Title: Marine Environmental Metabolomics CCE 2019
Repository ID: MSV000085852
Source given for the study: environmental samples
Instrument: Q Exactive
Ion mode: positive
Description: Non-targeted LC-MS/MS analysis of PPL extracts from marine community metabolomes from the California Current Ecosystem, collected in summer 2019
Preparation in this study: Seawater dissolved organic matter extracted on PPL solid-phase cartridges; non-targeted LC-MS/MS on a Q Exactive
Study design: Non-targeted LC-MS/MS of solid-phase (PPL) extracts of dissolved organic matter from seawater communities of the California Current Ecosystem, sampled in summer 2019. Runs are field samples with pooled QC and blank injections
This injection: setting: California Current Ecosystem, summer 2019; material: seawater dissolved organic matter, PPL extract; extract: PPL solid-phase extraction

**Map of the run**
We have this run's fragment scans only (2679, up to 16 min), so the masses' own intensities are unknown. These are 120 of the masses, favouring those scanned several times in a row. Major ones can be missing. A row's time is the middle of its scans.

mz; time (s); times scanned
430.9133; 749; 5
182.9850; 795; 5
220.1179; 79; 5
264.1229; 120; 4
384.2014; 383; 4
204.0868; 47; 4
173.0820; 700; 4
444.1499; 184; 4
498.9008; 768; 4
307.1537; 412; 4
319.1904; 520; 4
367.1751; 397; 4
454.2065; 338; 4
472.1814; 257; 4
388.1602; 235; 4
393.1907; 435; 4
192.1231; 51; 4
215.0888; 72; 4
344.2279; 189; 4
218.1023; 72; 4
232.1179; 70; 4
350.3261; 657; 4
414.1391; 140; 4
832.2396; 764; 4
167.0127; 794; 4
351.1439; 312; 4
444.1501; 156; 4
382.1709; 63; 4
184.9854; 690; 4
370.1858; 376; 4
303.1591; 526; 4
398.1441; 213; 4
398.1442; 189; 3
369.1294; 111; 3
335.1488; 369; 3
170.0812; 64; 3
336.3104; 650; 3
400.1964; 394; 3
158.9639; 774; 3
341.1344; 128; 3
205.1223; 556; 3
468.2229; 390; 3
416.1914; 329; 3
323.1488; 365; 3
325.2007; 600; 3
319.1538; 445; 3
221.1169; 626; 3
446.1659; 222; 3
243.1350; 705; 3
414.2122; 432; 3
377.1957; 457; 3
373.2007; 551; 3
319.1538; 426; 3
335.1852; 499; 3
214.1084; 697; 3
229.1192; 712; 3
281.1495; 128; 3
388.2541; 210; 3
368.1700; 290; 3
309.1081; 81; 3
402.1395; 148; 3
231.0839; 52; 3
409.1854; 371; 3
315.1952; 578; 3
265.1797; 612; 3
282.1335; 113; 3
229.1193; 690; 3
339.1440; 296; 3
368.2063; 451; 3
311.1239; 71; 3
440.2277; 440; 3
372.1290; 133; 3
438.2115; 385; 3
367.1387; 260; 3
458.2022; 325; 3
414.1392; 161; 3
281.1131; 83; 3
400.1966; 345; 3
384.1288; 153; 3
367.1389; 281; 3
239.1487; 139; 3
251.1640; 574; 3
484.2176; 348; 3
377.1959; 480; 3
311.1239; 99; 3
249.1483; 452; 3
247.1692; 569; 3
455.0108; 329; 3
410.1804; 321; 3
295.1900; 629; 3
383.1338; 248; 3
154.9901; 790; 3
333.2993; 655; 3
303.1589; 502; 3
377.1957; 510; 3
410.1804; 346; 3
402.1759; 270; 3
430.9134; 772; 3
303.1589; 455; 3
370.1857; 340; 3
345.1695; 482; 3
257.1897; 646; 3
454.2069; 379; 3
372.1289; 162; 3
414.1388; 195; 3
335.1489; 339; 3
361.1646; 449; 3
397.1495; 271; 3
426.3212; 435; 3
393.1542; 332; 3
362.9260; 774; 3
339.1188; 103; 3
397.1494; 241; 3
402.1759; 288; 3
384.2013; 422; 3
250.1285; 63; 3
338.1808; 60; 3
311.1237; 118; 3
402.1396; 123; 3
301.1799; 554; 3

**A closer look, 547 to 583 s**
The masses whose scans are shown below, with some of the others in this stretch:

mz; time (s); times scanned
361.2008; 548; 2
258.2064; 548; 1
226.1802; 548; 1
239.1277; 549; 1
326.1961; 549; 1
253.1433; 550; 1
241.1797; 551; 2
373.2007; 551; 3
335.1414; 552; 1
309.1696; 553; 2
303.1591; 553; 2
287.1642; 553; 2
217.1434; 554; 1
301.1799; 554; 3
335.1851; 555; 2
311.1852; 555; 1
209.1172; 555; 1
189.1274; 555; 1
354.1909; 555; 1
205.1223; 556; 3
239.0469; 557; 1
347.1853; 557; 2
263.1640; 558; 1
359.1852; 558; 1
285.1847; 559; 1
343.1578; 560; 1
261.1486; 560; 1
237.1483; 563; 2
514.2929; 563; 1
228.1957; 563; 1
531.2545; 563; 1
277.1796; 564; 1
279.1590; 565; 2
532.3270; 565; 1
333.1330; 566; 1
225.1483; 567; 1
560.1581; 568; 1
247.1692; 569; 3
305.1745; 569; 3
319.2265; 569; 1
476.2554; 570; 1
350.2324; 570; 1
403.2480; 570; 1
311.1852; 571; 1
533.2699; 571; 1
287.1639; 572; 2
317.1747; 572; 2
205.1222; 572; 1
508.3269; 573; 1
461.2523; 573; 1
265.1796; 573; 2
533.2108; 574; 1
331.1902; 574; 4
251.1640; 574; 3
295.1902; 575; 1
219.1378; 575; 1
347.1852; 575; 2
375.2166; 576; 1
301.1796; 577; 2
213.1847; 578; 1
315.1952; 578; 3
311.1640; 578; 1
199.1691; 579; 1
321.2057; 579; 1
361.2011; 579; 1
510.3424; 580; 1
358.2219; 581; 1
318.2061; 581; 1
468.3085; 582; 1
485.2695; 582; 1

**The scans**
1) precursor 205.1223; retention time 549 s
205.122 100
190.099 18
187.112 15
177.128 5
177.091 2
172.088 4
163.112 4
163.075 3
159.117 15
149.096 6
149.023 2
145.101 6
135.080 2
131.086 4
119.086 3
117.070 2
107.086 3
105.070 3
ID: The ion is C13H17O2+. (p = 1.00).
Peaks: m/z 105.070 C8H9+; m/z 107.086 C8H11+; m/z 117.070 C9H9+; m/z 119.086 C9H11+; m/z 131.086 C10H11+; m/z 135.080 C9H11O+; m/z 149.096 C10H13O+; m/z 163.075 C10H11O2+; m/z 163.112 C11H15O+; m/z 172.088 C12H12O+•; m/z 177.091 C11H13O2+; m/z 177.128 C12H17O+; m/z 187.112 C13H15O+; m/z 190.099 C12H14O2+•; m/z 205.122 C13H17O2+ precursor

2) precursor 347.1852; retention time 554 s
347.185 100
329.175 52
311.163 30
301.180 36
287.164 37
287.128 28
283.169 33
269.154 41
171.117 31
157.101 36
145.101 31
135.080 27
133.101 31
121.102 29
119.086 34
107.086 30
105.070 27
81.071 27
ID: The ion is C20H27O5+. (p = 1.00).
Peaks: m/z 81.071 C6H9+; m/z 105.070 C8H9+; m/z 107.086 C8H11+; m/z 119.086 C9H11+; m/z 135.080 C9H11O+; m/z 171.117 C13H15+; m/z 269.154 C18H21O2+; m/z 283.169 C19H23O2+; m/z 287.128 C17H19O4+; m/z 287.164 C18H23O3+; m/z 301.180 C19H25O3+; m/z 329.175 C20H25O4+; m/z 347.185 C20H27O5+ precursor

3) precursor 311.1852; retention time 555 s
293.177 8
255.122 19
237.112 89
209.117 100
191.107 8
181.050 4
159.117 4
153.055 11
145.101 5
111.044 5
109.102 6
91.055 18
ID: Best ion formula, uncertain: C17H27O5+. (p = 0.83).
Peaks: m/z 91.055 C7H7+; m/z 109.102 C8H13+; m/z 111.044 C6H7O2+; m/z 153.055 C8H9O3+; m/z 181.050 C9H9O4+; m/z 191.107 C12H15O2+; m/z 209.117 C12H17O3+; m/z 237.112 C13H17O4+; m/z 255.122 C13H19O5+

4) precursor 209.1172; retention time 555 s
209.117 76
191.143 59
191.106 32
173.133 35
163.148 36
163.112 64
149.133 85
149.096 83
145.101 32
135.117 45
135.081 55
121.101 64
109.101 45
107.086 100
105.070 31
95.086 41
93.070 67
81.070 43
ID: The ion is C12H17O3+. (p = 1.00).
Peaks: m/z 81.070 C6H9+; m/z 93.070 C7H9+; m/z 95.086 C7H11+; m/z 105.070 C8H9+; m/z 107.086 C8H11+; m/z 109.101 C8H13+; m/z 135.081 C9H11O+; m/z 135.117 C10H15+; m/z 149.096 C10H13O+; m/z 163.112 C11H15O+; m/z 191.106 C12H15O2+; m/z 209.117 C12H17O3+ precursor

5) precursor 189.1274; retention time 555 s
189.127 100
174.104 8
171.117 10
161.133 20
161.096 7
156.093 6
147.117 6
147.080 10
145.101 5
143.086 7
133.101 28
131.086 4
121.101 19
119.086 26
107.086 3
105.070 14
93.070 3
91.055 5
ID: The ion is C13H17O+. (p = 1.00).
Peaks: m/z 91.055 C7H7+; m/z 93.070 C7H9+; m/z 105.070 C8H9+; m/z 107.086 C8H11+; m/z 119.086 C9H11+; m/z 131.086 C10H11+; m/z 143.086 C11H11+; m/z 147.080 C10H11O+; m/z 147.117 C11H15+; m/z 156.093 C12H12+•; m/z 161.133 C12H17+; m/z 171.117 C13H15+; m/z 174.104 C12H14O+•; m/z 189.127 C13H17O+ precursor

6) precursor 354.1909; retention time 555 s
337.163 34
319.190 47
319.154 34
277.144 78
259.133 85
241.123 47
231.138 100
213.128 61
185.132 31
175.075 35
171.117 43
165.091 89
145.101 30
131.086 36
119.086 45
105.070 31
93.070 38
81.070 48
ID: Ion C18H28NO6+, likely [M+NH4]+ of C18H24O6; structure open. (p = 0.99).
Peaks: m/z 81.070 C6H9+; m/z 93.070 C7H9+; m/z 105.070 C8H9+; m/z 119.086 C9H11+; m/z 131.086 C10H11+; m/z 165.091 C10H13O2+; m/z 171.117 C13H15+; m/z 175.075 C11H11O2+; m/z 185.132 C14H17+; m/z 213.128 C15H17O+; m/z 231.138 C15H19O2+; m/z 241.123 C16H17O2+; m/z 259.133 C16H19O3+; m/z 277.144 C16H21O4+

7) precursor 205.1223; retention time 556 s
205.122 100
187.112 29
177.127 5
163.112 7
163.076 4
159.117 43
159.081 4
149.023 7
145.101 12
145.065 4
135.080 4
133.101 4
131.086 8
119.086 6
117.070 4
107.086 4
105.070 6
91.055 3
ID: The ion is C13H17O2+. (p = 1.00).
Peaks: m/z 91.055 C7H7+; m/z 105.070 C8H9+; m/z 107.086 C8H11+; m/z 117.070 C9H9+; m/z 119.086 C9H11+; m/z 131.086 C10H11+; m/z 135.080 C9H11O+; m/z 145.065 C10H9O+; m/z 159.081 C11H11O+; m/z 163.076 C10H11O2+; m/z 163.112 C11H15O+; m/z 177.127 C12H17O+; m/z 187.112 C13H15O+; m/z 205.122 C13H17O2+ precursor

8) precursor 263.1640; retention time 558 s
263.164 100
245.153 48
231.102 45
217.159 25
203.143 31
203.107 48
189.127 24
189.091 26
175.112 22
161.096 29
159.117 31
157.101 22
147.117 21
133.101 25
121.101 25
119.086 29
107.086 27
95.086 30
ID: The ion is C16H23O3+. (p = 1.00).
Peaks: m/z 95.086 C7H11+; m/z 107.086 C8H11+; m/z 119.086 C9H11+; m/z 147.117 C11H15+; m/z 175.112 C12H15O+; m/z 189.091 C12H13O2+; m/z 189.127 C13H17O+; m/z 203.107 C13H15O2+; m/z 203.143 C14H19O+; m/z 217.159 C15H21O+; m/z 245.153 C16H21O2+; m/z 263.164 C16H23O3+ precursor

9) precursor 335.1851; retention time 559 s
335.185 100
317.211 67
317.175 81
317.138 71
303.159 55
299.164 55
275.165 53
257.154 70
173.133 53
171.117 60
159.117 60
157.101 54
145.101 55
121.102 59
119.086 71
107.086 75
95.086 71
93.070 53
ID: The ion is C19H27O5+. (p = 0.98).
Peaks: m/z 93.070 C7H9+; m/z 95.086 C7H11+; m/z 107.086 C8H11+; m/z 119.086 C9H11+; m/z 171.117 C13H15+; m/z 173.133 C13H17+; m/z 257.154 C17H21O2+; m/z 275.165 C17H23O3+; m/z 299.164 C19H23O3+; m/z 303.159 C18H23O4+; m/z 317.175 C19H25O4+; m/z 335.185 C19H27O5+ precursor

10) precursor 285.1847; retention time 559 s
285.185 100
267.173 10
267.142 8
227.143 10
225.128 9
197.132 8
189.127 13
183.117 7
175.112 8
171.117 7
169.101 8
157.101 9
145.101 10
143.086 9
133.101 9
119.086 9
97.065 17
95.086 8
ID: The ion is C19H25O2+. (p = 1.00).
Peaks: m/z 95.086 C7H11+; m/z 97.065 C6H9O+; m/z 119.086 C9H11+; m/z 143.086 C11H11+; m/z 169.101 C13H13+; m/z 171.117 C13H15+; m/z 175.112 C12H15O+; m/z 183.117 C14H15+; m/z 189.127 C13H17O+; m/z 197.132 C15H17+; m/z 225.128 C16H17O+; m/z 227.143 C16H19O+; m/z 285.185 C19H25O2+ precursor

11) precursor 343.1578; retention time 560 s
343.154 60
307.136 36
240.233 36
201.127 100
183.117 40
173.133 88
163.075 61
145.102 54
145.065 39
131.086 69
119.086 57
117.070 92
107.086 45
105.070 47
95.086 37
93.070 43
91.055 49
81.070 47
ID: Tentative formulas, best first: C17H27O5S+ 0.63. Assuming C17H27O5S+: assigned product ions: 201.127 C14H17O+, 183.117 C14H15+, 173.133 C13H17+, 163.075 C10H11O2+, 145.065 C10H9O+, 131.086 C10H11+, 119.086 C9H11+, 117.070 C9H9+, 107.086 C8H11+, 105.070 C8H9+, 95.086 C7H11+, 93.070 C7H9+, 91.055 C7H7+, 81.070 C6H9+.

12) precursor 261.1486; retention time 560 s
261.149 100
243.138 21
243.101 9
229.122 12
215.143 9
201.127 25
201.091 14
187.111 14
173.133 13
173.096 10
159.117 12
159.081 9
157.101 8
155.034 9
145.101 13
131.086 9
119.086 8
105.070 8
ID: The ion is C16H21O3+. (p = 1.00).
Peaks: m/z 105.070 C8H9+; m/z 119.086 C9H11+; m/z 131.086 C10H11+; m/z 159.081 C11H11O+; m/z 173.133 C13H17+; m/z 187.111 C13H15O+; m/z 201.091 C13H13O2+; m/z 201.127 C14H17O+; m/z 215.143 C15H19O+; m/z 243.138 C16H19O2+; m/z 261.149 C16H21O3+ precursor

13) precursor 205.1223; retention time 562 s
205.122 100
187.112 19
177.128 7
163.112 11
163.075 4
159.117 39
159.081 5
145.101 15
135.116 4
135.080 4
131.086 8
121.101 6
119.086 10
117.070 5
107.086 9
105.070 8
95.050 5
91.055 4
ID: The ion is C13H17O2+. (p = 1.00).
Peaks: m/z 91.055 C7H7+; m/z 95.050 C6H7O+; m/z 105.070 C8H9+; m/z 107.086 C8H11+; m/z 117.070 C9H9+; m/z 119.086 C9H11+; m/z 131.086 C10H11+; m/z 135.080 C9H11O+; m/z 135.116 C10H15+; m/z 159.081 C11H11O+; m/z 163.075 C10H11O2+; m/z 163.112 C11H15O+; m/z 177.128 C12H17O+; m/z 187.112 C13H15O+; m/z 205.122 C13H17O2+ precursor

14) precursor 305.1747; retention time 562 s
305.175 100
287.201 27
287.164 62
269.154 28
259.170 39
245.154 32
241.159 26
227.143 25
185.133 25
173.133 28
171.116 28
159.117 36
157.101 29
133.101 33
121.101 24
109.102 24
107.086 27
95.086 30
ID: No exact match. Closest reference: parthenolide, C=C1C(=O)OC2C1CCC(C)=CCCC1(C)OC21 ([M+H]+ 249.1485), shifted by +56.0262 (+C3H4O). Formula C18H24O4, [M+H]+. The link is tentative.
Peaks: m/z 95.086 C7H11+; m/z 107.086 C8H11+; m/z 109.102 C8H13+; m/z 171.116 C13H15+; m/z 185.133 C14H17+; m/z 241.159 C17H21O+; m/z 245.154 C16H21O2+; m/z 259.170 C17H23O2+; m/z 269.154 C18H21O2+; m/z 287.164 C18H23O3+; m/z 305.175 C18H25O4+ precursor

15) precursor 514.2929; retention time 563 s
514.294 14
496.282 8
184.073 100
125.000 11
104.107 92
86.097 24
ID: lysophosphatidylcholine; LPC 18:5; C26H44NO7P; [M+H]+.
Peaks: m/z 86.097 C5H12N+; m/z 104.107 C5H14NO+; m/z 125.000 C2H6O4P+; m/z 184.073 C5H15NO4P+; m/z 496.282 C26H43NO6P+; m/z 514.294 C26H45NO7P+ precursor

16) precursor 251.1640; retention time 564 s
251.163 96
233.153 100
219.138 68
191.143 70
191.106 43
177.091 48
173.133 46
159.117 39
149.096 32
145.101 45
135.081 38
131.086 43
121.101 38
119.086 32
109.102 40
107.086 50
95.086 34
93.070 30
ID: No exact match. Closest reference: artemisinin, CC1CCC2C(C)C(=O)OC3OC4(C)CCC1C32OO4 ([M+H-H2O]+ 265.1434), shifted by -13.9793 (+H2 -O). That gives C15H23O3+. Treat the relationship as a lead only.
Peaks: m/z 93.070 C7H9+; m/z 95.086 C7H11+; m/z 107.086 C8H11+; m/z 109.102 C8H13+; m/z 119.086 C9H11+; m/z 131.086 C10H11+; m/z 135.081 C9H11O+; m/z 149.096 C10H13O+; m/z 173.133 C13H17+; m/z 177.091 C11H13O2+; m/z 191.106 C12H15O2+; m/z 191.143 C13H19O+; m/z 219.138 C14H19O2+; m/z 233.153 C15H21O2+; m/z 251.163 C15H23O3+ precursor

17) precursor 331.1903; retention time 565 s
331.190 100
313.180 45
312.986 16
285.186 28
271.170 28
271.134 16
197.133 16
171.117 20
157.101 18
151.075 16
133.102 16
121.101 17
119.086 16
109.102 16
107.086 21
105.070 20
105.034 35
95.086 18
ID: The ion is C20H27O4+. (p = 1.00).
Peaks: m/z 95.086 C7H11+; m/z 105.034 C7H5O+; m/z 105.070 C8H9+; m/z 107.086 C8H11+; m/z 109.102 C8H13+; m/z 119.086 C9H11+; m/z 151.075 C9H11O2+; m/z 171.117 C13H15+; m/z 197.133 C15H17+; m/z 271.134 C17H19O3+; m/z 271.170 C18H23O2+; m/z 285.186 C19H25O2+; m/z 313.180 C20H25O3+; m/z 331.190 C20H27O4+ precursor

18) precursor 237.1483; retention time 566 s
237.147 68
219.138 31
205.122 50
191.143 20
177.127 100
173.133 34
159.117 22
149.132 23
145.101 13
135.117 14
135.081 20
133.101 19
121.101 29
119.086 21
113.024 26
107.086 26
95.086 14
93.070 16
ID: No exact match. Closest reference: 3a-hydroxy-3,5a,9-trimethyl-2H,3H,3aH,4H,5H,5aH,6H,7H,8H,9bH-naphtho[1,2-b]furan-2-one, CC1=C2C3OC(=O)C(C)C3(O)CCC2(C)CCC1 ([M+H]+ 251.1642), shifted by -14.0157 (-CH2). So [M+H]+ of C14H20O3. The formula is firmer than the structure.
Peaks: m/z 93.070 C7H9+; m/z 95.086 C7H11+; m/z 107.086 C8H11+; m/z 119.086 C9H11+; m/z 135.081 C9H11O+; m/z 135.117 C10H15+; m/z 149.132 C11H17+; m/z 173.133 C13H17+; m/z 177.127 C12H17O+; m/z 191.143 C13H19O+; m/z 219.138 C14H19O2+; m/z 237.147 C14H21O3+ precursor

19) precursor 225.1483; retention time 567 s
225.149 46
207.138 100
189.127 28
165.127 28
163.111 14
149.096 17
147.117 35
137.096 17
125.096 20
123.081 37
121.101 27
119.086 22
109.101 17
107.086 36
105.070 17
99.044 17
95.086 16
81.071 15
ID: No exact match. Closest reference: FA 18:2;O3 ([M+H-2H2O]+ 293.2111), shifted by -68.0626 (-C5H8). Ion formula C13H21O3+. The formula is firmer than the structure.
Peaks: m/z 81.071 C6H9+; m/z 95.086 C7H11+; m/z 105.070 C8H9+; m/z 107.086 C8H11+; m/z 109.101 C8H13+; m/z 119.086 C9H11+; m/z 123.081 C8H11O+; m/z 125.096 C8H13O+; m/z 137.096 C9H13O+; m/z 147.117 C11H15+; m/z 149.096 C10H13O+; m/z 163.111 C11H15O+; m/z 189.127 C13H17O+; m/z 207.138 C13H19O2+; m/z 225.149 C13H21O3+ precursor

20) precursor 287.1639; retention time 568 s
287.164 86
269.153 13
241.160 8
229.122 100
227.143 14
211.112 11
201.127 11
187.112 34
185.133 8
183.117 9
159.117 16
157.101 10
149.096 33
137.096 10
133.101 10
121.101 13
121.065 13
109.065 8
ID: The ion is C18H23O3+. (p = 1.00).
Peaks: m/z 109.065 C7H9O+; m/z 121.065 C8H9O+; m/z 137.096 C9H13O+; m/z 149.096 C10H13O+; m/z 183.117 C14H15+; m/z 185.133 C14H17+; m/z 187.112 C13H15O+; m/z 201.127 C14H17O+; m/z 211.112 C15H15O+; m/z 227.143 C16H19O+; m/z 229.122 C15H17O2+; m/z 241.160 C17H21O+; m/z 269.153 C18H21O2+; m/z 287.164 C18H23O3+ precursor

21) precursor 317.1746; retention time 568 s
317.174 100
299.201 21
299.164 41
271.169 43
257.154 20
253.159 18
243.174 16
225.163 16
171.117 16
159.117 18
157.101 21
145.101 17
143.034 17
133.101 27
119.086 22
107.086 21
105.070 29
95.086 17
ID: The ion is C19H25O4+. (p = 0.99).
Peaks: m/z 95.086 C7H11+; m/z 105.070 C8H9+; m/z 107.086 C8H11+; m/z 119.086 C9H11+; m/z 143.034 C6H7O4+; m/z 171.117 C13H15+; m/z 225.163 C17H21+; m/z 243.174 C17H23O+; m/z 253.159 C18H21O+; m/z 257.154 C17H21O2+; m/z 271.169 C18H23O2+; m/z 299.164 C19H23O3+; m/z 317.174 C19H25O4+ precursor

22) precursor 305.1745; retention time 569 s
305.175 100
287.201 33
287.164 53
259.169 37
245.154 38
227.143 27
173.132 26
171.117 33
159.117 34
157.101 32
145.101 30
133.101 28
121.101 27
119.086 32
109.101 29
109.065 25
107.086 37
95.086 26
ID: The ion is C18H25O4+. (p = 1.00).
Peaks: m/z 95.086 C7H11+; m/z 107.086 C8H11+; m/z 109.065 C7H9O+; m/z 109.101 C8H13+; m/z 119.086 C9H11+; m/z 171.117 C13H15+; m/z 173.132 C13H17+; m/z 245.154 C16H21O2+; m/z 259.169 C17H23O2+; m/z 287.164 C18H23O3+; m/z 305.175 C18H25O4+ precursor

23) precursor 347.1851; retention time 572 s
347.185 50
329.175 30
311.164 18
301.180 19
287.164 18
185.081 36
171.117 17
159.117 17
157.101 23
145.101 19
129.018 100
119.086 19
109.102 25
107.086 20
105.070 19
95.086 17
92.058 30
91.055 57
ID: The ion is C20H27O5+. (p = 1.00).
Peaks: m/z 91.055 C7H7+; m/z 95.086 C7H11+; m/z 105.070 C8H9+; m/z 107.086 C8H11+; m/z 109.102 C8H13+; m/z 119.086 C9H11+; m/z 129.018 C5H5O4+; m/z 171.117 C13H15+; m/z 185.081 C9H13O4+; m/z 287.164 C18H23O3+; m/z 301.180 C19H25O3+; m/z 311.164 C20H23O3+; m/z 329.175 C20H25O4+; m/z 347.185 C20H27O5+ precursor

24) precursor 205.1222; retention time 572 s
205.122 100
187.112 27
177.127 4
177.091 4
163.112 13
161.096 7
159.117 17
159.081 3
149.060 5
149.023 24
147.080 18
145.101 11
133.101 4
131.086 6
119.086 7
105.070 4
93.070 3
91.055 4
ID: The ion is C13H17O2+. (p = 0.99).
Peaks: m/z 91.055 C7H7+; m/z 93.070 C7H9+; m/z 105.070 C8H9+; m/z 119.086 C9H11+; m/z 131.086 C10H11+; m/z 147.080 C10H11O+; m/z 149.060 C9H9O2+; m/z 159.081 C11H11O+; m/z 163.112 C11H15O+; m/z 177.091 C11H13O2+; m/z 177.127 C12H17O+; m/z 187.112 C13H15O+; m/z 205.122 C13H17O2+ precursor

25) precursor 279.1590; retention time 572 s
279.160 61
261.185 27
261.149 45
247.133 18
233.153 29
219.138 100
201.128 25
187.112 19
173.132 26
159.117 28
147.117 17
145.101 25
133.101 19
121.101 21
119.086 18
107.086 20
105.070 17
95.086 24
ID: The ion is C16H23O4+. (p = 1.00).
Peaks: m/z 95.086 C7H11+; m/z 105.070 C8H9+; m/z 107.086 C8H11+; m/z 119.086 C9H11+; m/z 147.117 C11H15+; m/z 173.132 C13H17+; m/z 187.112 C13H15O+; m/z 201.128 C14H17O+; m/z 219.138 C14H19O2+; m/z 233.153 C15H21O2+; m/z 247.133 C15H19O3+; m/z 261.149 C16H21O3+; m/z 279.160 C16H23O4+ precursor

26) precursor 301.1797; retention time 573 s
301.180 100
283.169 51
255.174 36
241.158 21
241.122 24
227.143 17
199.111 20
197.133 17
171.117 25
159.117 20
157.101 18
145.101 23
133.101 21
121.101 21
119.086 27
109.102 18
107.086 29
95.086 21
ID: The ion is C19H25O3+. (p = 1.00).
Peaks: m/z 95.086 C7H11+; m/z 107.086 C8H11+; m/z 109.102 C8H13+; m/z 119.086 C9H11+; m/z 171.117 C13H15+; m/z 197.133 C15H17+; m/z 199.111 C14H15O+; m/z 241.122 C16H17O2+; m/z 283.169 C19H23O2+; m/z 301.180 C19H25O3+ precursor
Chance of each structure for C19H24O3 [M+H]+: adrenosterone, CC12CC(=O)C3C(CCC4=CC(=O)CCC43C)C1CCC2=O 10%; none of these 90%

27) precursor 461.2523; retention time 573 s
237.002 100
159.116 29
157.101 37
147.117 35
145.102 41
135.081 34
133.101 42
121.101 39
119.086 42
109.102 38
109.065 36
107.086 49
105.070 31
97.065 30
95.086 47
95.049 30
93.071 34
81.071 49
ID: The ion is C26H37O7+. (p = 1.00).
Peaks: m/z 81.071 C6H9+; m/z 93.071 C7H9+; m/z 95.049 C6H7O+; m/z 95.086 C7H11+; m/z 97.065 C6H9O+; m/z 105.070 C8H9+; m/z 107.086 C8H11+; m/z 109.065 C7H9O+; m/z 109.102 C8H13+; m/z 119.086 C9H11+; m/z 135.081 C9H11O+; m/z 147.117 C11H15+

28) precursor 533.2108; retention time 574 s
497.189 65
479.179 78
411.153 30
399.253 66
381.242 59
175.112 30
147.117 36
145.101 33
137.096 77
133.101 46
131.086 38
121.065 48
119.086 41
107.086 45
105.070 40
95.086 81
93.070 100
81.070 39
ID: Fragments with one fitting formula: 147.117 C11H15+, 137.096 C9H13O+, 131.086 C10H11+, 121.065 C8H9O+, 119.086 C9H11+, 107.086 C8H11+, 105.070 C8H9+, 95.086 C7H11+, 93.070 C7H9+, 81.070 C6H9+.

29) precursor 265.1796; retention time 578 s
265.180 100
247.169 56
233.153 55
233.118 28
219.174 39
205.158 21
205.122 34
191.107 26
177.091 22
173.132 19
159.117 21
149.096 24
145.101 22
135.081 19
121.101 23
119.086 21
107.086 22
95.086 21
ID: The ion is C16H25O3+. (p = 1.00).
Peaks: m/z 95.086 C7H11+; m/z 107.086 C8H11+; m/z 119.086 C9H11+; m/z 135.081 C9H11O+; m/z 149.096 C10H13O+; m/z 173.132 C13H17+; m/z 177.091 C11H13O2+; m/z 191.107 C12H15O2+; m/z 205.122 C13H17O2+; m/z 205.158 C14H21O+; m/z 219.174 C15H23O+; m/z 233.153 C15H21O2+; m/z 247.169 C16H23O2+; m/z 265.180 C16H25O3+ precursor

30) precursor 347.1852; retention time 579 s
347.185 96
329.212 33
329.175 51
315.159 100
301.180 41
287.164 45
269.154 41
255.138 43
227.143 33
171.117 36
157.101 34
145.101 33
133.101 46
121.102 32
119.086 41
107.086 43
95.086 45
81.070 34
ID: The ion is C20H27O5+. (p = 0.99).
Peaks: m/z 81.070 C6H9+; m/z 95.086 C7H11+; m/z 107.086 C8H11+; m/z 119.086 C9H11+; m/z 171.117 C13H15+; m/z 227.143 C16H19O+; m/z 255.138 C17H19O2+; m/z 269.154 C18H21O2+; m/z 287.164 C18H23O3+; m/z 301.180 C19H25O3+; m/z 315.159 C19H23O4+; m/z 329.175 C20H25O4+; m/z 347.185 C20H27O5+ precursor

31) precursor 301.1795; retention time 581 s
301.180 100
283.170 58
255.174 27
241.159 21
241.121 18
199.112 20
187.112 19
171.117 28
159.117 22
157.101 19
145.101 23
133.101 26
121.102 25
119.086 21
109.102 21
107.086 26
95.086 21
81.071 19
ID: The ion is C19H25O3+. (p = 0.99).
Peaks: m/z 81.071 C6H9+; m/z 95.086 C7H11+; m/z 107.086 C8H11+; m/z 109.102 C8H13+; m/z 119.086 C9H11+; m/z 171.117 C13H15+; m/z 187.112 C13H15O+; m/z 199.112 C14H15O+; m/z 241.159 C17H21O+; m/z 283.170 C19H23O2+; m/z 301.180 C19H25O3+ precursor

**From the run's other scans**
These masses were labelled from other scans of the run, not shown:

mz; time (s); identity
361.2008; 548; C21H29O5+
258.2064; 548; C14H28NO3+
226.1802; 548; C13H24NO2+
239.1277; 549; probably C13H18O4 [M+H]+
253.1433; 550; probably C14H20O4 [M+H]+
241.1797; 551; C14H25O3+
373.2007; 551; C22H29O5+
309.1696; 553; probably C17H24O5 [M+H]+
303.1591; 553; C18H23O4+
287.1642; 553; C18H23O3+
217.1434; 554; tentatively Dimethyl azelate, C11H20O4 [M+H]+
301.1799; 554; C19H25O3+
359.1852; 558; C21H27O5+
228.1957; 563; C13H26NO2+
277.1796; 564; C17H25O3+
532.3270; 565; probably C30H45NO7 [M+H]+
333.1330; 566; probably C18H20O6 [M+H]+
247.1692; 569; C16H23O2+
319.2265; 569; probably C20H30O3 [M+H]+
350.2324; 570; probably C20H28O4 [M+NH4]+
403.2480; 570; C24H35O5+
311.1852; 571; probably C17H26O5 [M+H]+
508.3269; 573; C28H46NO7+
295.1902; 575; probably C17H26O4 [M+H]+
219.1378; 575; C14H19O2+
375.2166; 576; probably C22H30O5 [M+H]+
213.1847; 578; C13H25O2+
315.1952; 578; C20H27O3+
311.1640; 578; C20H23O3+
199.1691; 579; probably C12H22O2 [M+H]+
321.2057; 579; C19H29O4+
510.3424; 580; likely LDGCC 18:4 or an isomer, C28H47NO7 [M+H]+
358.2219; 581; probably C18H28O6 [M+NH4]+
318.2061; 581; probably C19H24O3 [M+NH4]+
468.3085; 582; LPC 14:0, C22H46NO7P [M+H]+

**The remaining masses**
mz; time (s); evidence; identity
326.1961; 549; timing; probably [M+NH4]+ of the molecule that gives 309.1696 (C17H24O5)
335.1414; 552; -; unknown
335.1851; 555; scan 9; C19H27O5+
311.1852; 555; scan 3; tentatively C17H27O5+
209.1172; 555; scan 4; C12H17O3+
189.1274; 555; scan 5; C13H17O+
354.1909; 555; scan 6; probably C18H24O6 [M+NH4]+
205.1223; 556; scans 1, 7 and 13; C13H17O2+
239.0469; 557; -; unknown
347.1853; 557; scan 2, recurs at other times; C20H27O5+ (perhaps background, or a peak's tail)
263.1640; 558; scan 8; C16H23O3+
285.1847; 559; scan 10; C19H25O2+
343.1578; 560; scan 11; unknown
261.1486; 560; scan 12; C16H21O3+
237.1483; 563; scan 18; probably C14H20O3 [M+H]+
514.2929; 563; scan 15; LPC 18:5, C26H44NO7P [M+H]+
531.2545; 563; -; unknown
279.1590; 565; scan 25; C16H23O4+
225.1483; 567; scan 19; C13H21O3+
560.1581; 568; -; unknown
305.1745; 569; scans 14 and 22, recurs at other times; probably C18H24O4 [M+H]+ (perhaps background, or a peak's tail)
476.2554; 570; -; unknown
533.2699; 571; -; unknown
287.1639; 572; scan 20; C18H23O3+
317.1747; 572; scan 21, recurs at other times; C19H25O4+ (perhaps background, or a peak's tail)
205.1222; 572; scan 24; C13H17O2+
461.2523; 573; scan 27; C26H37O7+
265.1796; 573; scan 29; C16H25O3+
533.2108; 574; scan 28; unknown
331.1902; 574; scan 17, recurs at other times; C20H27O4+ (perhaps background, or a peak's tail)
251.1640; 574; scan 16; C15H23O3+
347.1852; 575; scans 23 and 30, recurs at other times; C20H27O5+ (perhaps background, or a peak's tail)
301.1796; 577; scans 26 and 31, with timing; probably [M+H]+ of the molecule that gives 318.2061 (C19H24O3)
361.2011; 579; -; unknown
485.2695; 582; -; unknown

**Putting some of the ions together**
- At 553 s, 2 masses probably come from one molecule, C17H24O5: 309.1696 [M+H]+ and 326.1961 [M+NH4]+.
- At 581 s, 2 masses probably come from one molecule, C19H24O3: 318.2061 [M+NH4]+ and 301.1796 [M+H]+.